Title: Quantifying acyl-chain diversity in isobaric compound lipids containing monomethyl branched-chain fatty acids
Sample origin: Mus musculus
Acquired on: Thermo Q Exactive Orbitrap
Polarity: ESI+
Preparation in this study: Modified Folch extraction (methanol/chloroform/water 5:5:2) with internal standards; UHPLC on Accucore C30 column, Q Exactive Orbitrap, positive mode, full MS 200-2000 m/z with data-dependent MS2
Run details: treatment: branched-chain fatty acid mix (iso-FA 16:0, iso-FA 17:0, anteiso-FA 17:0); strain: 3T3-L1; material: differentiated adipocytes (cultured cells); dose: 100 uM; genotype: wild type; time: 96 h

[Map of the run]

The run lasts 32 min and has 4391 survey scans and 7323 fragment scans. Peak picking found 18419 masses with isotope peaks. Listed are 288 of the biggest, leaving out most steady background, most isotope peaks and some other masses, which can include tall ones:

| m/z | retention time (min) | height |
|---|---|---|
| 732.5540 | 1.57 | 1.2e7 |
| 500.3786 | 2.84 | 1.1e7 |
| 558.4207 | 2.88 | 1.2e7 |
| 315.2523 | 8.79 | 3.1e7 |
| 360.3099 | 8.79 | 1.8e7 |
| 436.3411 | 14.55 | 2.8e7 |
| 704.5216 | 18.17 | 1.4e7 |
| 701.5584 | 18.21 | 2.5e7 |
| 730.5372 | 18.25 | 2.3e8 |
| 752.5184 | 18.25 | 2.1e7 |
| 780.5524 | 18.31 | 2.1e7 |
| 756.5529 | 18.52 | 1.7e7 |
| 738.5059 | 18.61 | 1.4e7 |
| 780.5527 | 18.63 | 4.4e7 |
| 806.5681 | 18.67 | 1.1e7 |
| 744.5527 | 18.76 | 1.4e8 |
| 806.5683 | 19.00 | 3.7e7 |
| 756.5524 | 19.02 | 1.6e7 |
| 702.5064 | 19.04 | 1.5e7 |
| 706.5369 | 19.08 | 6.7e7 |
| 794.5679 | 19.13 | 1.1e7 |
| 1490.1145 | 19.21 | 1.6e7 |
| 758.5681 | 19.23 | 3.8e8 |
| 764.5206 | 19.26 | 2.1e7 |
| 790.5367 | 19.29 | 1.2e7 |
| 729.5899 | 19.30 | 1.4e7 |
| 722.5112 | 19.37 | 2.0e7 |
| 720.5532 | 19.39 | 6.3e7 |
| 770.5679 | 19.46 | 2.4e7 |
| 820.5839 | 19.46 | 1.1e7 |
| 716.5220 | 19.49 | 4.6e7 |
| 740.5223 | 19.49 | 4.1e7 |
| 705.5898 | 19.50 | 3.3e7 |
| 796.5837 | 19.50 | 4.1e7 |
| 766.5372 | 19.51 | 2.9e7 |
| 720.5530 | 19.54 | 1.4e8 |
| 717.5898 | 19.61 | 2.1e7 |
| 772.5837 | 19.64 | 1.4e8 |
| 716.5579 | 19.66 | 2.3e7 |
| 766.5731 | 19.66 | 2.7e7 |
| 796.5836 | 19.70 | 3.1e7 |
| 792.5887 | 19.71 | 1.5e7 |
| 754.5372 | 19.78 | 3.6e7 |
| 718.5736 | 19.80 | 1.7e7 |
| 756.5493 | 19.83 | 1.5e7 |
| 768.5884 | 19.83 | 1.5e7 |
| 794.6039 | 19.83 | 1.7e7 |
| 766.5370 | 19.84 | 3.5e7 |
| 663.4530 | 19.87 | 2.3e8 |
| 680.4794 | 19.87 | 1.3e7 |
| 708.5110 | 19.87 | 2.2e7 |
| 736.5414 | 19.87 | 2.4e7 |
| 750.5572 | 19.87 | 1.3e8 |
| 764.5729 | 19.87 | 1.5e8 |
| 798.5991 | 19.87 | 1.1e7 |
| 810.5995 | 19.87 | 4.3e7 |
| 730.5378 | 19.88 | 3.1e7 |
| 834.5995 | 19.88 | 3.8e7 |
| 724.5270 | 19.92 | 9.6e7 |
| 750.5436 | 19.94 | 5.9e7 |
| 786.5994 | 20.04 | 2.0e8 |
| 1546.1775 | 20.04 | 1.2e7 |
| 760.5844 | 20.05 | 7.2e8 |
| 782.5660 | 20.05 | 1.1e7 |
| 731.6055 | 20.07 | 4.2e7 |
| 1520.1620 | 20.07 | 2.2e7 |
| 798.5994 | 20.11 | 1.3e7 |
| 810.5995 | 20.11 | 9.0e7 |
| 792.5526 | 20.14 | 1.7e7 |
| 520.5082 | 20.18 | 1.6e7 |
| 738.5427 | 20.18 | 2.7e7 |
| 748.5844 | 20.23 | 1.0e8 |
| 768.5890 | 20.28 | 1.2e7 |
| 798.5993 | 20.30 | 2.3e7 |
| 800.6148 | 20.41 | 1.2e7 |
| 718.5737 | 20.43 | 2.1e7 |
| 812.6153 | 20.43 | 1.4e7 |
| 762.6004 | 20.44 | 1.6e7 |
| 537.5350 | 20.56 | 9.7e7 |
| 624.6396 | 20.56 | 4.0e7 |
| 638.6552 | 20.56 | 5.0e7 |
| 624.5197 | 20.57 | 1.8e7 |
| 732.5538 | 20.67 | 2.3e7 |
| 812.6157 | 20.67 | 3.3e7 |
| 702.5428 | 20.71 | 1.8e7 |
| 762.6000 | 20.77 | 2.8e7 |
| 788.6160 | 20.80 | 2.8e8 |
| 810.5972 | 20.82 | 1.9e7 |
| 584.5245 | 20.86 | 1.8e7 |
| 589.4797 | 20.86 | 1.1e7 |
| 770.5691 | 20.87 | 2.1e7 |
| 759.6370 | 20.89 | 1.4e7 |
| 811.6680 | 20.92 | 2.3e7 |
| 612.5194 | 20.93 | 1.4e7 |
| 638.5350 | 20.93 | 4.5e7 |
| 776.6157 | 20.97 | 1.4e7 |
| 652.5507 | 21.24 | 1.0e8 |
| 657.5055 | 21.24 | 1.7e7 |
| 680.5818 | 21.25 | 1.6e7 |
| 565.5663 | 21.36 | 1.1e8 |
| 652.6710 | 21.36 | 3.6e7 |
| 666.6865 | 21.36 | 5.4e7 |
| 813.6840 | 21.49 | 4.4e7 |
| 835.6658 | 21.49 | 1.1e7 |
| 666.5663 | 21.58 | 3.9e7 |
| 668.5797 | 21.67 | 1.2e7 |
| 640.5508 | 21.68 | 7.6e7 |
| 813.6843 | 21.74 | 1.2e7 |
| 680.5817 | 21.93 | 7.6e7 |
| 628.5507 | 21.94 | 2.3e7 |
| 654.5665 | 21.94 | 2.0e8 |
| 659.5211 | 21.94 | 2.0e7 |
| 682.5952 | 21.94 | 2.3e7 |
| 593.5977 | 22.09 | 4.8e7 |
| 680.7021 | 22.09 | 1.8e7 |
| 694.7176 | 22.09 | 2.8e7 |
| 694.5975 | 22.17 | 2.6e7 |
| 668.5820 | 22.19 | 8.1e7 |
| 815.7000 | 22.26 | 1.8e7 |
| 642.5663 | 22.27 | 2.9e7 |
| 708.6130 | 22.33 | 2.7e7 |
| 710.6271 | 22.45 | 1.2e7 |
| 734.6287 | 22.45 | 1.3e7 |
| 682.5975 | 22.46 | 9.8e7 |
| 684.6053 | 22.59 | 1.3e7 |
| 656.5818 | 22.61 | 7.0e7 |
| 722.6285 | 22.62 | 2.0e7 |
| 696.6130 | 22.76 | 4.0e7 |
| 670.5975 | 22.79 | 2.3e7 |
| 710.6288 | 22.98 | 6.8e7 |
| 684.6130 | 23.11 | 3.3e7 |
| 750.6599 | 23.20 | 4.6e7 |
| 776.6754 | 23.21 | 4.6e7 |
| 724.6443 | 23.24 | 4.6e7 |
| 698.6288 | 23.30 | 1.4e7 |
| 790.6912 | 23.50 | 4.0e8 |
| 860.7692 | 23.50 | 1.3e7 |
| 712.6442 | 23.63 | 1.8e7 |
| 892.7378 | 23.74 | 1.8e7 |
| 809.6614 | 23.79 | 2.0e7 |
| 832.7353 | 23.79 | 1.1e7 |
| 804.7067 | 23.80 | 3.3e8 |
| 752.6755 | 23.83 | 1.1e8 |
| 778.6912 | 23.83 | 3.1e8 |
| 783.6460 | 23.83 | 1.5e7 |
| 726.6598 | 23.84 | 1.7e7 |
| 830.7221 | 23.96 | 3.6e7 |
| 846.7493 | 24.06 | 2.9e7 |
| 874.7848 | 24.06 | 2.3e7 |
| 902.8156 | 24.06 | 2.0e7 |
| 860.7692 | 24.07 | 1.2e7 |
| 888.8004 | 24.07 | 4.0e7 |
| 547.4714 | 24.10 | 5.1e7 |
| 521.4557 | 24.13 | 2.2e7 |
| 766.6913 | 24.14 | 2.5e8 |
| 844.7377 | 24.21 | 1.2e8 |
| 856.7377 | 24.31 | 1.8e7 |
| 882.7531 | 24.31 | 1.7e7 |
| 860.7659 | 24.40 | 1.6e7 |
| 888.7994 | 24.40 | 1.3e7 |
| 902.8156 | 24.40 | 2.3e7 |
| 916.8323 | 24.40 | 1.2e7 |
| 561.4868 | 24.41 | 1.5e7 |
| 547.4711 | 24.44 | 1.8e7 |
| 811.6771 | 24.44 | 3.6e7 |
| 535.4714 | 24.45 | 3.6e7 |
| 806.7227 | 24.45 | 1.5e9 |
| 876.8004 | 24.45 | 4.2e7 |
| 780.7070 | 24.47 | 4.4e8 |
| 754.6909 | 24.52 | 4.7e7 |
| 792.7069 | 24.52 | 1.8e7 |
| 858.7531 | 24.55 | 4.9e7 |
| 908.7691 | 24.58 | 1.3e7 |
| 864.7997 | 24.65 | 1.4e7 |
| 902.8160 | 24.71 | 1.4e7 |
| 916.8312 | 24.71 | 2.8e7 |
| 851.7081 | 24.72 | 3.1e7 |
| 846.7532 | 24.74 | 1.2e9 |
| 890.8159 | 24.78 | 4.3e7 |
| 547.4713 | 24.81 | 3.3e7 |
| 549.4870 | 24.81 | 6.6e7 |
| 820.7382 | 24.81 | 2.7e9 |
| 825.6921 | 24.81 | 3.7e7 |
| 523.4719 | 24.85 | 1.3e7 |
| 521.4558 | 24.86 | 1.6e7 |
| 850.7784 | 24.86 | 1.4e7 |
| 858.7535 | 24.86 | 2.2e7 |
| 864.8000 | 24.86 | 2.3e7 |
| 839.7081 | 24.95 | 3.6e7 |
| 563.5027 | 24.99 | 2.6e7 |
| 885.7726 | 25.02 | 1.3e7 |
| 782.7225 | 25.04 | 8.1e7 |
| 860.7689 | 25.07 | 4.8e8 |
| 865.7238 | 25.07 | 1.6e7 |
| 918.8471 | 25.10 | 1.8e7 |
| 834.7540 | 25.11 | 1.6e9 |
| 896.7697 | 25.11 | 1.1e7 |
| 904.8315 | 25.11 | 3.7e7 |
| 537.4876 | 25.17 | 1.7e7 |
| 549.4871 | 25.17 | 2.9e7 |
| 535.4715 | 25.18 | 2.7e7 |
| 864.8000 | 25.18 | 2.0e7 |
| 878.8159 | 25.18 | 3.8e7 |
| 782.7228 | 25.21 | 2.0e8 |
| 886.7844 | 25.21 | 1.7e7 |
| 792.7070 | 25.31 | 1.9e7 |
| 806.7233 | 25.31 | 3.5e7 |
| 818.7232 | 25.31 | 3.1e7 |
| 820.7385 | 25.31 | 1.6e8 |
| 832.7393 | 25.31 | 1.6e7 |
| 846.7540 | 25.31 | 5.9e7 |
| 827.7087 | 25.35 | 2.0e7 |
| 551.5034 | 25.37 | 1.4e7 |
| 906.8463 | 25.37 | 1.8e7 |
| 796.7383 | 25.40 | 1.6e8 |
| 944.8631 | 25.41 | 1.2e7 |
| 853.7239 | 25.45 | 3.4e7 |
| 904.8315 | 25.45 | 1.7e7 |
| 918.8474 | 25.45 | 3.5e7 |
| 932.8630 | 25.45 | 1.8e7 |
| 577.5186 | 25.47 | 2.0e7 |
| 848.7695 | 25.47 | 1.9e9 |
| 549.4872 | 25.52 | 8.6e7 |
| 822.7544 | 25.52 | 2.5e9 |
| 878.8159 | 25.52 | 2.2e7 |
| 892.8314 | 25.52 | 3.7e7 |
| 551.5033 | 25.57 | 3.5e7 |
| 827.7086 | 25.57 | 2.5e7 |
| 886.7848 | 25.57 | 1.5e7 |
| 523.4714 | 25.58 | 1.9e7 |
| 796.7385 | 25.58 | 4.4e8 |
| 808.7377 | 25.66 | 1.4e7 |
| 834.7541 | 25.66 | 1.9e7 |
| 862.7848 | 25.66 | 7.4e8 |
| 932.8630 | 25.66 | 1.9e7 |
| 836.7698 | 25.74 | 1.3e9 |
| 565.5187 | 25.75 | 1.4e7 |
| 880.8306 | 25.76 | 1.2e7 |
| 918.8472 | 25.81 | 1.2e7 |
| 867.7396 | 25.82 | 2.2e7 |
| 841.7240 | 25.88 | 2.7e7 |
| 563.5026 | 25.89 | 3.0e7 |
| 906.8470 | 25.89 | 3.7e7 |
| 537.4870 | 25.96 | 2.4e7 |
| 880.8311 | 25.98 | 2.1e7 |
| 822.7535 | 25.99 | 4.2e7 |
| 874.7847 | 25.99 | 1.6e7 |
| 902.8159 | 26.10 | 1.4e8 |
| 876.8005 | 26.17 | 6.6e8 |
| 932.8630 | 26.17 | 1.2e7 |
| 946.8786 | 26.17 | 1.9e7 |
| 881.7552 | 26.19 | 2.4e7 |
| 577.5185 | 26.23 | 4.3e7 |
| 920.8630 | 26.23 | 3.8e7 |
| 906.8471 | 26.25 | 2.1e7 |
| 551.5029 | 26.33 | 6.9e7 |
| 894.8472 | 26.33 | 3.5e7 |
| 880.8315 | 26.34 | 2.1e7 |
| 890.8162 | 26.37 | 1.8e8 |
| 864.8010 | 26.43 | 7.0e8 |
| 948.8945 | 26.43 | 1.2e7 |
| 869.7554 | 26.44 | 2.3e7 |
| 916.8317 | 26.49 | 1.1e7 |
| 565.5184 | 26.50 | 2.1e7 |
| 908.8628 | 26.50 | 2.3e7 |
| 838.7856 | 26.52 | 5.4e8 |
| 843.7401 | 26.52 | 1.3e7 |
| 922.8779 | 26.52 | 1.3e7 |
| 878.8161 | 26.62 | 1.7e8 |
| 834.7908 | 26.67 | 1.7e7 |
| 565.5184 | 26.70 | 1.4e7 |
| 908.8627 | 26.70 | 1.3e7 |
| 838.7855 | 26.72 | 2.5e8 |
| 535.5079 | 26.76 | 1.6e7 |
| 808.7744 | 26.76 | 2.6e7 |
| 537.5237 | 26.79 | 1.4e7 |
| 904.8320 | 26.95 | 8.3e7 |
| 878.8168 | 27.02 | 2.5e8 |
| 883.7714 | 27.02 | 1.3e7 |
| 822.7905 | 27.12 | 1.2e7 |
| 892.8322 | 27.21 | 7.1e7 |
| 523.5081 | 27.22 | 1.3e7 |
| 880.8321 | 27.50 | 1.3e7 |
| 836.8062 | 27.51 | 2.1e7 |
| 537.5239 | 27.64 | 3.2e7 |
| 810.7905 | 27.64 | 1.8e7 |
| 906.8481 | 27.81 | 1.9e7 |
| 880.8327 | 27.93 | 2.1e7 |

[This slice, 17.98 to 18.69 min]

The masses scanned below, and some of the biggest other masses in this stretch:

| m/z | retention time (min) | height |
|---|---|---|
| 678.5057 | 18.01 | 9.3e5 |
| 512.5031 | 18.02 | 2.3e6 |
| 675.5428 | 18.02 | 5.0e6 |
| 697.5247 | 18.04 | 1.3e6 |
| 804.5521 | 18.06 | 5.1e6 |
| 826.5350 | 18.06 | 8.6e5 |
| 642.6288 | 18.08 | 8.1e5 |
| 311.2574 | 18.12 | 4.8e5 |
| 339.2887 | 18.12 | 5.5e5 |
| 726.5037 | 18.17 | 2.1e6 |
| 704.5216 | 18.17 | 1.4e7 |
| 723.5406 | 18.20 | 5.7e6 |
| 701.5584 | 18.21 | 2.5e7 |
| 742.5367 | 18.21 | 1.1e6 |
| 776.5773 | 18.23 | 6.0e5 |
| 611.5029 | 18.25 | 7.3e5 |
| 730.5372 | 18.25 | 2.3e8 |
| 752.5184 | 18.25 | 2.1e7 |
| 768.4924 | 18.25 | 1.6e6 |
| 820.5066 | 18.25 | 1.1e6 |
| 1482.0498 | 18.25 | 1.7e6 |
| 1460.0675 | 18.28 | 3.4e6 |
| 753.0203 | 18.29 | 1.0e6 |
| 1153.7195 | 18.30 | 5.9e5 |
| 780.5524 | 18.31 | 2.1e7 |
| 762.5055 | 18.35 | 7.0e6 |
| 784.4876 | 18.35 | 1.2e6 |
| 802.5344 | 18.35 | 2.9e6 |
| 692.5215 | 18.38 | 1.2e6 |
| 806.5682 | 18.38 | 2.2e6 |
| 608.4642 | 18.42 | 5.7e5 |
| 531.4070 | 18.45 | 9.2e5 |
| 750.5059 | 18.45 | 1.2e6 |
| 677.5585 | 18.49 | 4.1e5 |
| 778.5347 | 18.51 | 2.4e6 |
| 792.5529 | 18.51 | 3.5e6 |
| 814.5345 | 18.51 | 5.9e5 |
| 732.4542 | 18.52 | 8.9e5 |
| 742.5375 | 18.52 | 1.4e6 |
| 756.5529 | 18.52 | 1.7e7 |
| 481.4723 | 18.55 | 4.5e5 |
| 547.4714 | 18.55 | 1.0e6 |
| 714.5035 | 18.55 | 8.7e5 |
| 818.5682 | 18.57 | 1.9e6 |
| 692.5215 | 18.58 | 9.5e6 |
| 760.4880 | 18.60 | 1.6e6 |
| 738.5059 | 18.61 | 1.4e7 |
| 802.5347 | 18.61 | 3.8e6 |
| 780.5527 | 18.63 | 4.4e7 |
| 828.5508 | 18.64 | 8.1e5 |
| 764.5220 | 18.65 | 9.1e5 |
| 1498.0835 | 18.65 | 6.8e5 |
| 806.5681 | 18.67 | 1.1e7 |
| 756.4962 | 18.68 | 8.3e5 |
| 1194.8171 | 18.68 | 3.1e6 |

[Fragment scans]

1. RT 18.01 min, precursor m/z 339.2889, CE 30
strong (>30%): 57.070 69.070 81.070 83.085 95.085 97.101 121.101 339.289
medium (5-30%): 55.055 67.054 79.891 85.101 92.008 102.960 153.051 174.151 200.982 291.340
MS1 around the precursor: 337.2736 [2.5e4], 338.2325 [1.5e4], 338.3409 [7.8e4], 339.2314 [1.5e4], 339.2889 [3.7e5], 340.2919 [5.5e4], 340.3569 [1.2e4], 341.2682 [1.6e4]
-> Ion formula C21H39O3+; adduct and structure open. Possibly formed in the source.
Annotated peaks:
55.055 = C4H7+
57.070 = C4H9+
67.054 = C5H7+
69.070 = C5H9+
81.070 = C6H9+
83.085 = C6H11+
85.101 = C6H13+
95.085 = C7H11+
97.101 = C7H13+
121.101 = C9H13+
339.289 = precursor

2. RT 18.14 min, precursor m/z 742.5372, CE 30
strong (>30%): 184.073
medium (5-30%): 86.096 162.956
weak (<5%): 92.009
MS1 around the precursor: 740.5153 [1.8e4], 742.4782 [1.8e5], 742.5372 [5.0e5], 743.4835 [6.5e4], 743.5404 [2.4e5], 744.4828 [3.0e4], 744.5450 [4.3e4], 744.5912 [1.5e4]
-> Ion formula C41H77NO8P+; adduct and structure open. Class: Glycerophospholipids.
Annotated peaks:
86.096 = C5H12N+
184.073 = C5H15NO4P+

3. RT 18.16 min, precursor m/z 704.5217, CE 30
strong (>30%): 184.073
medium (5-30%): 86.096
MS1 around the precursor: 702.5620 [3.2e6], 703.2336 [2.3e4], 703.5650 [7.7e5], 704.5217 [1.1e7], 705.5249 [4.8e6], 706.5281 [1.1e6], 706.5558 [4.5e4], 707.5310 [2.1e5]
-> Lipid PC 30:1 (C38H74NO8P, [M+H]+); chains and positions are not fixed.
Annotated peaks:
86.096 = C5H12N+
184.073 = C5H15NO4P+

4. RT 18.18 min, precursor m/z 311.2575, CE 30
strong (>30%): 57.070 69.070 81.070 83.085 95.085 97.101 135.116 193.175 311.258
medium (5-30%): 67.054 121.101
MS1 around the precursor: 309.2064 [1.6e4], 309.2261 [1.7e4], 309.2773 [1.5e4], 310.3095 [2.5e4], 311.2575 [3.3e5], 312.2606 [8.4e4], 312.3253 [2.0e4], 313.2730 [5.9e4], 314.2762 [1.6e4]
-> Ion formula C19H35O3+; adduct and structure open. Class: Glycerolipids.
Annotated peaks:
57.070 = C4H9+
67.054 = C5H7+
69.070 = C5H9+
81.070 = C6H9+
83.085 = C6H11+
95.085 = C7H11+
97.101 = C7H13+
121.101 = C9H13+
135.116 = C10H15+
311.258 = precursor

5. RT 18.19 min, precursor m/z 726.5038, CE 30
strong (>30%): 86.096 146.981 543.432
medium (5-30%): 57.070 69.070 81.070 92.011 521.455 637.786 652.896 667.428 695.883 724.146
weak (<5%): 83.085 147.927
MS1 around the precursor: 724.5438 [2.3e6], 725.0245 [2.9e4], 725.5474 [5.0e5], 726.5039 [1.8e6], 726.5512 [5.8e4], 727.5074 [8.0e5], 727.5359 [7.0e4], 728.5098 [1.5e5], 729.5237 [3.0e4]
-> Appears at about the same time as scan 3, and the two masses fit one molecule, C38H74NO8P, as [M+H]+ there and [M+Na]+ here. Lipid PC 30:1 (C38H74NO8P, [M+Na]+); chains and positions are not fixed.
Annotated peaks:
57.070 = C4H9+
69.070 = C5H9+
81.070 = C6H9+
83.085 = C6H11+
86.096 = C5H12N+
92.011 = C3H3NNaO+
146.981 = C2H5NaO4P+
521.455 = C33H61O4+
667.428 = C35H65NaO8P+

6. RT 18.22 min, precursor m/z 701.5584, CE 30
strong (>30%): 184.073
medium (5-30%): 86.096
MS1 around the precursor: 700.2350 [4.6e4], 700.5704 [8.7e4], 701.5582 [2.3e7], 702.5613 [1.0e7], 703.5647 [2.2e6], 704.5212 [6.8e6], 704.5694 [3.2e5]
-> SM 34:2;O2, C39H77N2O6P, [M+H]+; sphingomyelin by its class-specific fragments. Only the total of carbons and double bonds is known.
Annotated peaks:
86.096 = C5H12N+
184.073 = C5H15NO4P+

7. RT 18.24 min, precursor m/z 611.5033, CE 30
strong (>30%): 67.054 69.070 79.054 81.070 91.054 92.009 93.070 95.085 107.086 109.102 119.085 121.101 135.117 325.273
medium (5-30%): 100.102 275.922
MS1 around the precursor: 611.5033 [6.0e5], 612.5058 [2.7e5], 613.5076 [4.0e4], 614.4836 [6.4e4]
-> Tentative composition C40H67O4+.
Annotated peaks:
67.054 = C5H7+
69.070 = C5H9+
79.054 = C6H7+
81.070 = C6H9+
91.054 = C7H7+
93.070 = C7H9+
95.085 = C7H11+
107.086 = C8H11+
109.102 = C8H13+
119.085 = C9H11+
121.101 = C9H13+
135.117 = C10H15+
325.273 = C20H37O3+

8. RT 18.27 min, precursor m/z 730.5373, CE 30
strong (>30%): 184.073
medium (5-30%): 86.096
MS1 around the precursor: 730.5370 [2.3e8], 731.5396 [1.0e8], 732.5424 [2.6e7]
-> Ion formula C40H77NO8P+; adduct and structure open. Class: Glycerophospholipids.
Annotated peaks:
86.096 = C5H12N+
184.073 = C5H15NO4P+

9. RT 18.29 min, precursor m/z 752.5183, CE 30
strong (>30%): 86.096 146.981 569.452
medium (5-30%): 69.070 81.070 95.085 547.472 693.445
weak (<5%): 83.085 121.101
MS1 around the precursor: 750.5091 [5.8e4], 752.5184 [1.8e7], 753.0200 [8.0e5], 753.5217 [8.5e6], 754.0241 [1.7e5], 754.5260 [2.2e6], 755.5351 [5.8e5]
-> Comes out with scan 8, and the two masses fit one molecule, C40H76NO8P, as [M+H]+ there and [M+Na]+ here. That would make the ion C40H76NNaO8P+.
Annotated peaks:
69.070 = C5H9+
81.070 = C6H9+
83.085 = C6H11+
86.096 = C5H12N+
95.085 = C7H11+
121.101 = C9H13+
146.981 = C2H5NaO4P+
547.472 = C35H63O4+
693.445 = C37H67NaO8P+

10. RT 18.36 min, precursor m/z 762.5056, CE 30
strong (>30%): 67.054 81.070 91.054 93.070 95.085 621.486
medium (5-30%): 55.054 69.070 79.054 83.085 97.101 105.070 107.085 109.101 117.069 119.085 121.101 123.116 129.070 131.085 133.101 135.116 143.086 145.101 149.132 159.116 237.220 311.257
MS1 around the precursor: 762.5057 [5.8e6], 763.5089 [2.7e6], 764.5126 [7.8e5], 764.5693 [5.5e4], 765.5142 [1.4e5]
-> [M+H]+ of PE 38:7, C43H72NO8P (rule-based lipid annotation).
Annotated peaks:
55.054 = C4H7+
67.054 = C5H7+
69.070 = C5H9+
79.054 = C6H7+
81.070 = C6H9+
83.085 = C6H11+
91.054 = C7H7+
93.070 = C7H9+
95.085 = C7H11+
97.101 = C7H13+
105.070 = C8H9+
107.085 = C8H11+
109.101 = C8H13+
117.069 = C9H9+
119.085 = C9H11+
121.101 = C9H13+
123.116 = C9H15+
129.070 = C10H9+
131.085 = C10H11+
133.101 = C10H13+
135.116 = C10H15+
143.086 = C11H11+
145.101 = C11H13+
149.132 = C11H17+
159.116 = C12H15+
237.220 = C16H29O+
311.257 = C19H35O3+
621.486 = C41H65O4+

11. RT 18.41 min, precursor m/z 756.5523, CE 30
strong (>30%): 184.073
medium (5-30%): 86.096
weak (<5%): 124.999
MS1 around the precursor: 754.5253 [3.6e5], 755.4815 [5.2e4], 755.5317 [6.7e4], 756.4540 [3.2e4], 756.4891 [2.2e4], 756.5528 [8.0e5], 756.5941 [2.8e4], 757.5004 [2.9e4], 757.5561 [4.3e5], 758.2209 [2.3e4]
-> Lipid: PC 34:3 (C42H78NO8P, [M+H]+). Sum composition; the individual chains are not resolved.
Annotated peaks:
86.096 = C5H12N+
124.999 = C2H6O4P+
184.073 = C5H15NO4P+

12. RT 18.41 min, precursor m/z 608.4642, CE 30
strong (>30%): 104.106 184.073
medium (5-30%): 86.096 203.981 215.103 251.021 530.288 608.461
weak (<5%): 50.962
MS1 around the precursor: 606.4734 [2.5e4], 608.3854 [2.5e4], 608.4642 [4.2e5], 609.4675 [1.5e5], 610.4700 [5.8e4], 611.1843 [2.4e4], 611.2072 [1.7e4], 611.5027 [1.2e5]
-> Fragments are those of a lysophosphatidylcholine. Mass fits LPC 24:0, C32H66NO7P, as [M+H]+. Branching and the place of the chain on the backbone are not determined.
Annotated peaks:
86.096 = C5H12N+
104.106 = C5H14NO+
184.073 = C5H15NO4P+
215.103 = C7H20O5P+
608.461 = precursor

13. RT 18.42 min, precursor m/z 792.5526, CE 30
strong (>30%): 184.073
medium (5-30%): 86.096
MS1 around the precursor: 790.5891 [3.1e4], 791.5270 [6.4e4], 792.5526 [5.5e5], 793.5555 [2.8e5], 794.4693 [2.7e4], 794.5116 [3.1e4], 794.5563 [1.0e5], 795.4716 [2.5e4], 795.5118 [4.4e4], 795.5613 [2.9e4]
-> C45H79NO8P+; most likely C45H78NO8P as [M+H]+. No structure assigned.
Annotated peaks:
86.096 = C5H12N+
184.073 = C5H15NO4P+

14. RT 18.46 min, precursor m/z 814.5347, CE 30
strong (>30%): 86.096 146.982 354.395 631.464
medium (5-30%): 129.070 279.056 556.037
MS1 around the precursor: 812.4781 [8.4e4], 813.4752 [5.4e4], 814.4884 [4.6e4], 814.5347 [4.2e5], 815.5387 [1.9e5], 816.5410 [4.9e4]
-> Tentative composition C45H78NNaO8P+.
Annotated peaks:
86.096 = C5H12N+
129.070 = C10H9+
146.982 = C2H5NaO4P+

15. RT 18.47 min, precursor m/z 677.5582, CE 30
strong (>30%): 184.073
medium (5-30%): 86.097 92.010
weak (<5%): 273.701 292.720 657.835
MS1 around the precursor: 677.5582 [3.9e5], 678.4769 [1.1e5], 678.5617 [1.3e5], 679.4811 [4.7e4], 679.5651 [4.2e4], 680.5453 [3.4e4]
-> Level 3: SM 32:0;O2 | C37H77N2O6P | [M+H]+.
Annotated peaks:
86.097 = C5H12N+
184.073 = C5H15NO4P+

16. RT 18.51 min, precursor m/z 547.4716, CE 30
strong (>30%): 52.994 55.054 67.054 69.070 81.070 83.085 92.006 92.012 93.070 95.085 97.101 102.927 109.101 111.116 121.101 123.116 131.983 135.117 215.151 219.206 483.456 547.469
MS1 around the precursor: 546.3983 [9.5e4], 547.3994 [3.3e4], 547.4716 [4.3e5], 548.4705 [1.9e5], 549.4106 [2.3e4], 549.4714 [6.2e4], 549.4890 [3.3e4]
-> Ion formula C35H63O4+; adduct and structure open.
Annotated peaks:
55.054 = C4H7+
67.054 = C5H7+
69.070 = C5H9+
81.070 = C6H9+
83.085 = C6H11+
93.070 = C7H9+
95.085 = C7H11+
97.101 = C7H13+
109.101 = C8H13+
111.116 = C8H15+
121.101 = C9H13+
123.116 = C9H15+
135.117 = C10H15+
483.456 = C34H59O+
547.469 = precursor

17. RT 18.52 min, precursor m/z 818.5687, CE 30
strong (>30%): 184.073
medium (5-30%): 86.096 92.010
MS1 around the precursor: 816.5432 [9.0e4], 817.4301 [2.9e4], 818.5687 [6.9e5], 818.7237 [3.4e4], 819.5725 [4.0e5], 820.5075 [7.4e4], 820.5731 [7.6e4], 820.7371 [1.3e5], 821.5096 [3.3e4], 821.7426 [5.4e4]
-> Ion formula C47H81NO8P+; adduct and structure open.
Annotated peaks:
86.096 = C5H12N+
184.073 = C5H15NO4P+

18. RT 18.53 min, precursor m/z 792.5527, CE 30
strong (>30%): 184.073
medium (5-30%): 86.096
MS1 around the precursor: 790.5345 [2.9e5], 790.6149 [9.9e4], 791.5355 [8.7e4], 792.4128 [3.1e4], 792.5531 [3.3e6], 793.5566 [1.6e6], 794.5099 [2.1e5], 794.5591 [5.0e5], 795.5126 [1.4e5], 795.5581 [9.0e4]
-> Ion formula C45H79NO8P+; adduct and structure open.
Annotated peaks:
86.096 = C5H12N+
184.073 = C5H15NO4P+

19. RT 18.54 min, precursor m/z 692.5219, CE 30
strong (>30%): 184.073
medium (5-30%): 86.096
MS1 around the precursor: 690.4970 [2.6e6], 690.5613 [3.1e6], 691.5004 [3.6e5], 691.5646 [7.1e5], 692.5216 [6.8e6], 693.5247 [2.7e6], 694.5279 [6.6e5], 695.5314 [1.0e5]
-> Lipid PC 29:0 (C37H74NO8P, [M+H]+); chains and positions are not fixed.
Annotated peaks:
86.096 = C5H12N+
184.073 = C5H15NO4P+

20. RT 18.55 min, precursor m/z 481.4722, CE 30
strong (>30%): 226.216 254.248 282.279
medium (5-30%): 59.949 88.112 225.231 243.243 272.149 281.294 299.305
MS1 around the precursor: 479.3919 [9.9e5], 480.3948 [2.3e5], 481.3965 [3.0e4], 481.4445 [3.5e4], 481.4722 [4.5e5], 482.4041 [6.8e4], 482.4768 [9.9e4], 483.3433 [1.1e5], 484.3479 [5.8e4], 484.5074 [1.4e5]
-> C30H61N2O2+; most likely C30H60N2O2 as [M+H]+. No structure assigned.
Annotated peaks:
88.112 = C5H14N+
225.231 = C14H29N2+
226.216 = C14H28NO+
243.243 = C14H31N2O+
254.248 = C16H32NO+
281.294 = C18H37N2+
282.279 = C18H36NO+
299.305 = C18H39N2O+
Candidates for C30H60N2O2 [M+H]+, with the chance of each:
CCCCCCCCCCCCCCCC(=O)NCCNC(=O)CCCCCCCCCCC (in silico): 0.20
N-[2-(tetradecanoylamino)ethyl]tetradecanamide, CCCCCCCCCCCCCC(=O)NCCNC(=O)CCCCCCCCCCCCC: 0.09
not listed: 0.71

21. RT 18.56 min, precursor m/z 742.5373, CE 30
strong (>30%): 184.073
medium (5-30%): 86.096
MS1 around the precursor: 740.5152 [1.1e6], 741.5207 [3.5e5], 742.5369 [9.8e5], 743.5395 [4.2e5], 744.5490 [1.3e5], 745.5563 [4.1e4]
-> Ion formula C41H77NO8P+; adduct and structure open.
Annotated peaks:
86.096 = C5H12N+
184.073 = C5H15NO4P+

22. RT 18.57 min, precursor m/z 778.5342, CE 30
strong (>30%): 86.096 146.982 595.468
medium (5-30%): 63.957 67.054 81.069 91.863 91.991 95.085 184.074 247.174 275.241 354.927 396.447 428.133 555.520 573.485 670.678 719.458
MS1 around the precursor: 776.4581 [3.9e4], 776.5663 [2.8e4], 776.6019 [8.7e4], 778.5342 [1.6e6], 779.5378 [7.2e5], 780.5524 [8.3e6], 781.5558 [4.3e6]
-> Elutes with scan 11, and the two masses fit one molecule, C42H78NO8P, as [M+H]+ there and [M+Na]+ here. That would make the ion C42H78NNaO8P+.
Annotated peaks:
67.054 = C5H7+
81.069 = C6H9+
86.096 = C5H12N+
95.085 = C7H11+
146.982 = C2H5NaO4P+
719.458 = C39H69NaO8P+

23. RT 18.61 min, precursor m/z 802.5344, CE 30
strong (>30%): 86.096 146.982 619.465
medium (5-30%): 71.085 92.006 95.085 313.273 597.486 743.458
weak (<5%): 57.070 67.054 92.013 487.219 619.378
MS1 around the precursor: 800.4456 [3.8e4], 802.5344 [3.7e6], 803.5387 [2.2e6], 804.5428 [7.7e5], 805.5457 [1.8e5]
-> C44H78NNaO8P+; most likely C44H78NO8P as [M+Na]+. No structure assigned.
Annotated peaks:
57.070 = C4H9+
67.054 = C5H7+
71.085 = C5H11+
86.096 = C5H12N+
95.085 = C7H11+
146.982 = C2H5NaO4P+
313.273 = C19H37O3+
597.486 = C39H65O4+
619.465 = C32H69NaO7P+
743.458 = C41H69NaO8P+

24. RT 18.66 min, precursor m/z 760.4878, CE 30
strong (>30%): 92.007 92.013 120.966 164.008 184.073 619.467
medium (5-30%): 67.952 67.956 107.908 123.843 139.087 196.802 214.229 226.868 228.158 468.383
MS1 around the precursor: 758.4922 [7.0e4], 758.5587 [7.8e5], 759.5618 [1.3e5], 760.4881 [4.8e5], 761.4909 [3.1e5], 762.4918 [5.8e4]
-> Ion formula C41H72NNaO8P+; adduct and structure open.
Annotated peaks:
164.008 = C2H8NNaO4P+
228.158 = C12H22NO3+
468.383 = C31H50NO2+
619.467 = C39H64NaO4+

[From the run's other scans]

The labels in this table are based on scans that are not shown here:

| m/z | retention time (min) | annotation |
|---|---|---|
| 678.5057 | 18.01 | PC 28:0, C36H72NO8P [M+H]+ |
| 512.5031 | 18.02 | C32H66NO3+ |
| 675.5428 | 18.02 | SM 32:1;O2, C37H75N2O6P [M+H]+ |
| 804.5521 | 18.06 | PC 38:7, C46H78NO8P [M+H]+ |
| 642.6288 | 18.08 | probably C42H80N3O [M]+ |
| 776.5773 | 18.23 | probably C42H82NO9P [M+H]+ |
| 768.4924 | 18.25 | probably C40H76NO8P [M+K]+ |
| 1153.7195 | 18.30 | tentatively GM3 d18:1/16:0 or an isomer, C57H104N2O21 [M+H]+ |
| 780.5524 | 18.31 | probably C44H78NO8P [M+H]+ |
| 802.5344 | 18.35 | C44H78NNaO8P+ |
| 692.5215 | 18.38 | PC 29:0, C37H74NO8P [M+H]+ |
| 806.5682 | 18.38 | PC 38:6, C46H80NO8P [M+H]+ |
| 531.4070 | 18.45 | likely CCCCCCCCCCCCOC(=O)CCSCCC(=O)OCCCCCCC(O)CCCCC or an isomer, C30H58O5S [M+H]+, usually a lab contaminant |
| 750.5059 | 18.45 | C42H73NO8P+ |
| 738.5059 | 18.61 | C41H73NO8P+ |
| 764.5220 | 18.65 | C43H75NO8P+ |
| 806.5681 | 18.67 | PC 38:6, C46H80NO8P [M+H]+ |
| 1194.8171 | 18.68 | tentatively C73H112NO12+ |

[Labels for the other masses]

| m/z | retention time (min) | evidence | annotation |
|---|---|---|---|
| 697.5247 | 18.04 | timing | probably [M+Na]+ of the molecule that gives 675.5428 (SM 32:1;O2) |
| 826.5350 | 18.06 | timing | probably [M+Na]+ of the molecule that gives 804.5521 (PC 38:7) |
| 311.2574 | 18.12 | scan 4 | C19H35O3+ |
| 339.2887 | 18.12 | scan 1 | C21H39O3+ |
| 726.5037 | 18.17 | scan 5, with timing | probably [M+Na]+ of the molecule that gives 704.5216 (PC 30:1) |
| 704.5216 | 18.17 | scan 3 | PC 30:1, C38H74NO8P [M+H]+ |
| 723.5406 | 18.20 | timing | probably [M+Na]+ of the molecule that gives 701.5584 (SM 34:2;O2) |
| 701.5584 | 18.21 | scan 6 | SM 34:2;O2, C39H77N2O6P [M+H]+ |
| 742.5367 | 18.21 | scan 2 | C41H77NO8P+ |
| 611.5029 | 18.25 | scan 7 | tentatively C40H67O4+ |
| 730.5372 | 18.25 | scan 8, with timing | probably [M+H]+ of the molecule that gives 768.4924 (C40H76NO8P) |
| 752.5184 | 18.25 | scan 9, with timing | probably [M+Na]+ of the molecule that gives 768.4924 (C40H76NO8P) |
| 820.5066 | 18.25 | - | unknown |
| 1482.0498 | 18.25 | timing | probably [2M+Na]+ of the molecule that gives 768.4924 (C40H76NO8P) |
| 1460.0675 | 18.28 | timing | probably [2M+H]+ of the molecule that gives 768.4924 (C40H76NO8P) |
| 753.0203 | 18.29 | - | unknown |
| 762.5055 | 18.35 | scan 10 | PE 38:7, C43H72NO8P [M+H]+ |
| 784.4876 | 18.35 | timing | probably [M+Na]+ of the molecule that gives 762.5055 (PE 38:7) |
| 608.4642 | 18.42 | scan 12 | LPC 24:0, C32H66NO7P [M+H]+ |
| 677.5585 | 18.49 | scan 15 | SM 32:0;O2, C37H77N2O6P [M+H]+ |
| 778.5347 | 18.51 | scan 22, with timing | probably [M+Na]+ of the molecule that gives 756.5529 (PC 34:3) |
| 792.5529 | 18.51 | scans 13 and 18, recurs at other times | probably C45H78NO8P [M+H]+ (perhaps background, or a peak's tail) |
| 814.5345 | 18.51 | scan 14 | tentatively C45H78NNaO8P+ |
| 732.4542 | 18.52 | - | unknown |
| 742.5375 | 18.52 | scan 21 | C41H77NO8P+ |
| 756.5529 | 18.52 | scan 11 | PC 34:3, C42H78NO8P [M+H]+ |
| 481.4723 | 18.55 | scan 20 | probably C30H60N2O2 [M+H]+ |
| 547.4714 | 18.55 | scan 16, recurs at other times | C35H63O4+ (perhaps background, or a peak's tail) |
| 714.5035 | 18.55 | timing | probably [M+Na]+ of the molecule that gives 692.5215 (PC 29:0) |
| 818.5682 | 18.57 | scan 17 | C47H81NO8P+ |
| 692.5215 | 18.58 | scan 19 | PC 29:0, C37H74NO8P [M+H]+ |
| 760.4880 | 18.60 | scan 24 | C41H72NNaO8P+ |
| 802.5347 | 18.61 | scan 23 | probably C44H78NO8P [M+Na]+ |
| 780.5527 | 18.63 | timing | probably [M+H]+ of the molecule that gives 802.5347 (C44H78NO8P) |
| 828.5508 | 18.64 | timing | probably [M+Na]+ of the molecule that gives 806.5681 (PC 38:6) |
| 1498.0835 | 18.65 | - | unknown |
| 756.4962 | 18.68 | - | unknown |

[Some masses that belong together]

- At 18.02 min, 2 masses probably come from one molecule, SM 32:1;O2 (C37H75N2O6P): 675.5428 [M+H]+ and 697.5247 [M+Na]+.
- At 18.06 min, 2 masses probably come from one molecule, PC 38:7 (C46H78NO8P): 804.5521 [M+H]+ and 826.5350 [M+Na]+.
- At 18.17 min, 2 masses probably come from one molecule, PC 30:1 (C38H74NO8P): 704.5216 [M+H]+ and 726.5037 [M+Na]+.
- At 18.21 min, 2 masses probably come from one molecule, SM 34:2;O2 (C39H77N2O6P): 701.5584 [M+H]+ and 723.5406 [M+Na]+.
- At 18.25 min, 5 masses probably come from one molecule, C40H76NO8P: 768.4924 [M+K]+, 730.5372 [M+H]+, 752.5184 [M+Na]+, 1460.0675 [2M+H]+ and 1482.0498 [2M+Na]+.
- At 18.35 min, 2 masses probably come from one molecule, PE 38:7 (C43H72NO8P): 762.5055 [M+H]+ and 784.4876 [M+Na]+.
- At 18.52 min, 2 masses probably come from one molecule, PC 34:3 (C42H78NO8P): 756.5529 [M+H]+ and 778.5347 [M+Na]+.
- At 18.58 min, 2 masses probably come from one molecule, PC 29:0 (C37H74NO8P): 692.5215 [M+H]+ and 714.5035 [M+Na]+.
- At 18.61 min, 2 masses probably come from one molecule, C44H78NO8P: 802.5347 [M+Na]+ and 780.5527 [M+H]+.
- At 18.67 min, 2 masses probably come from one molecule, PC 38:6 (C46H80NO8P): 806.5681 [M+H]+ and 828.5508 [M+Na]+.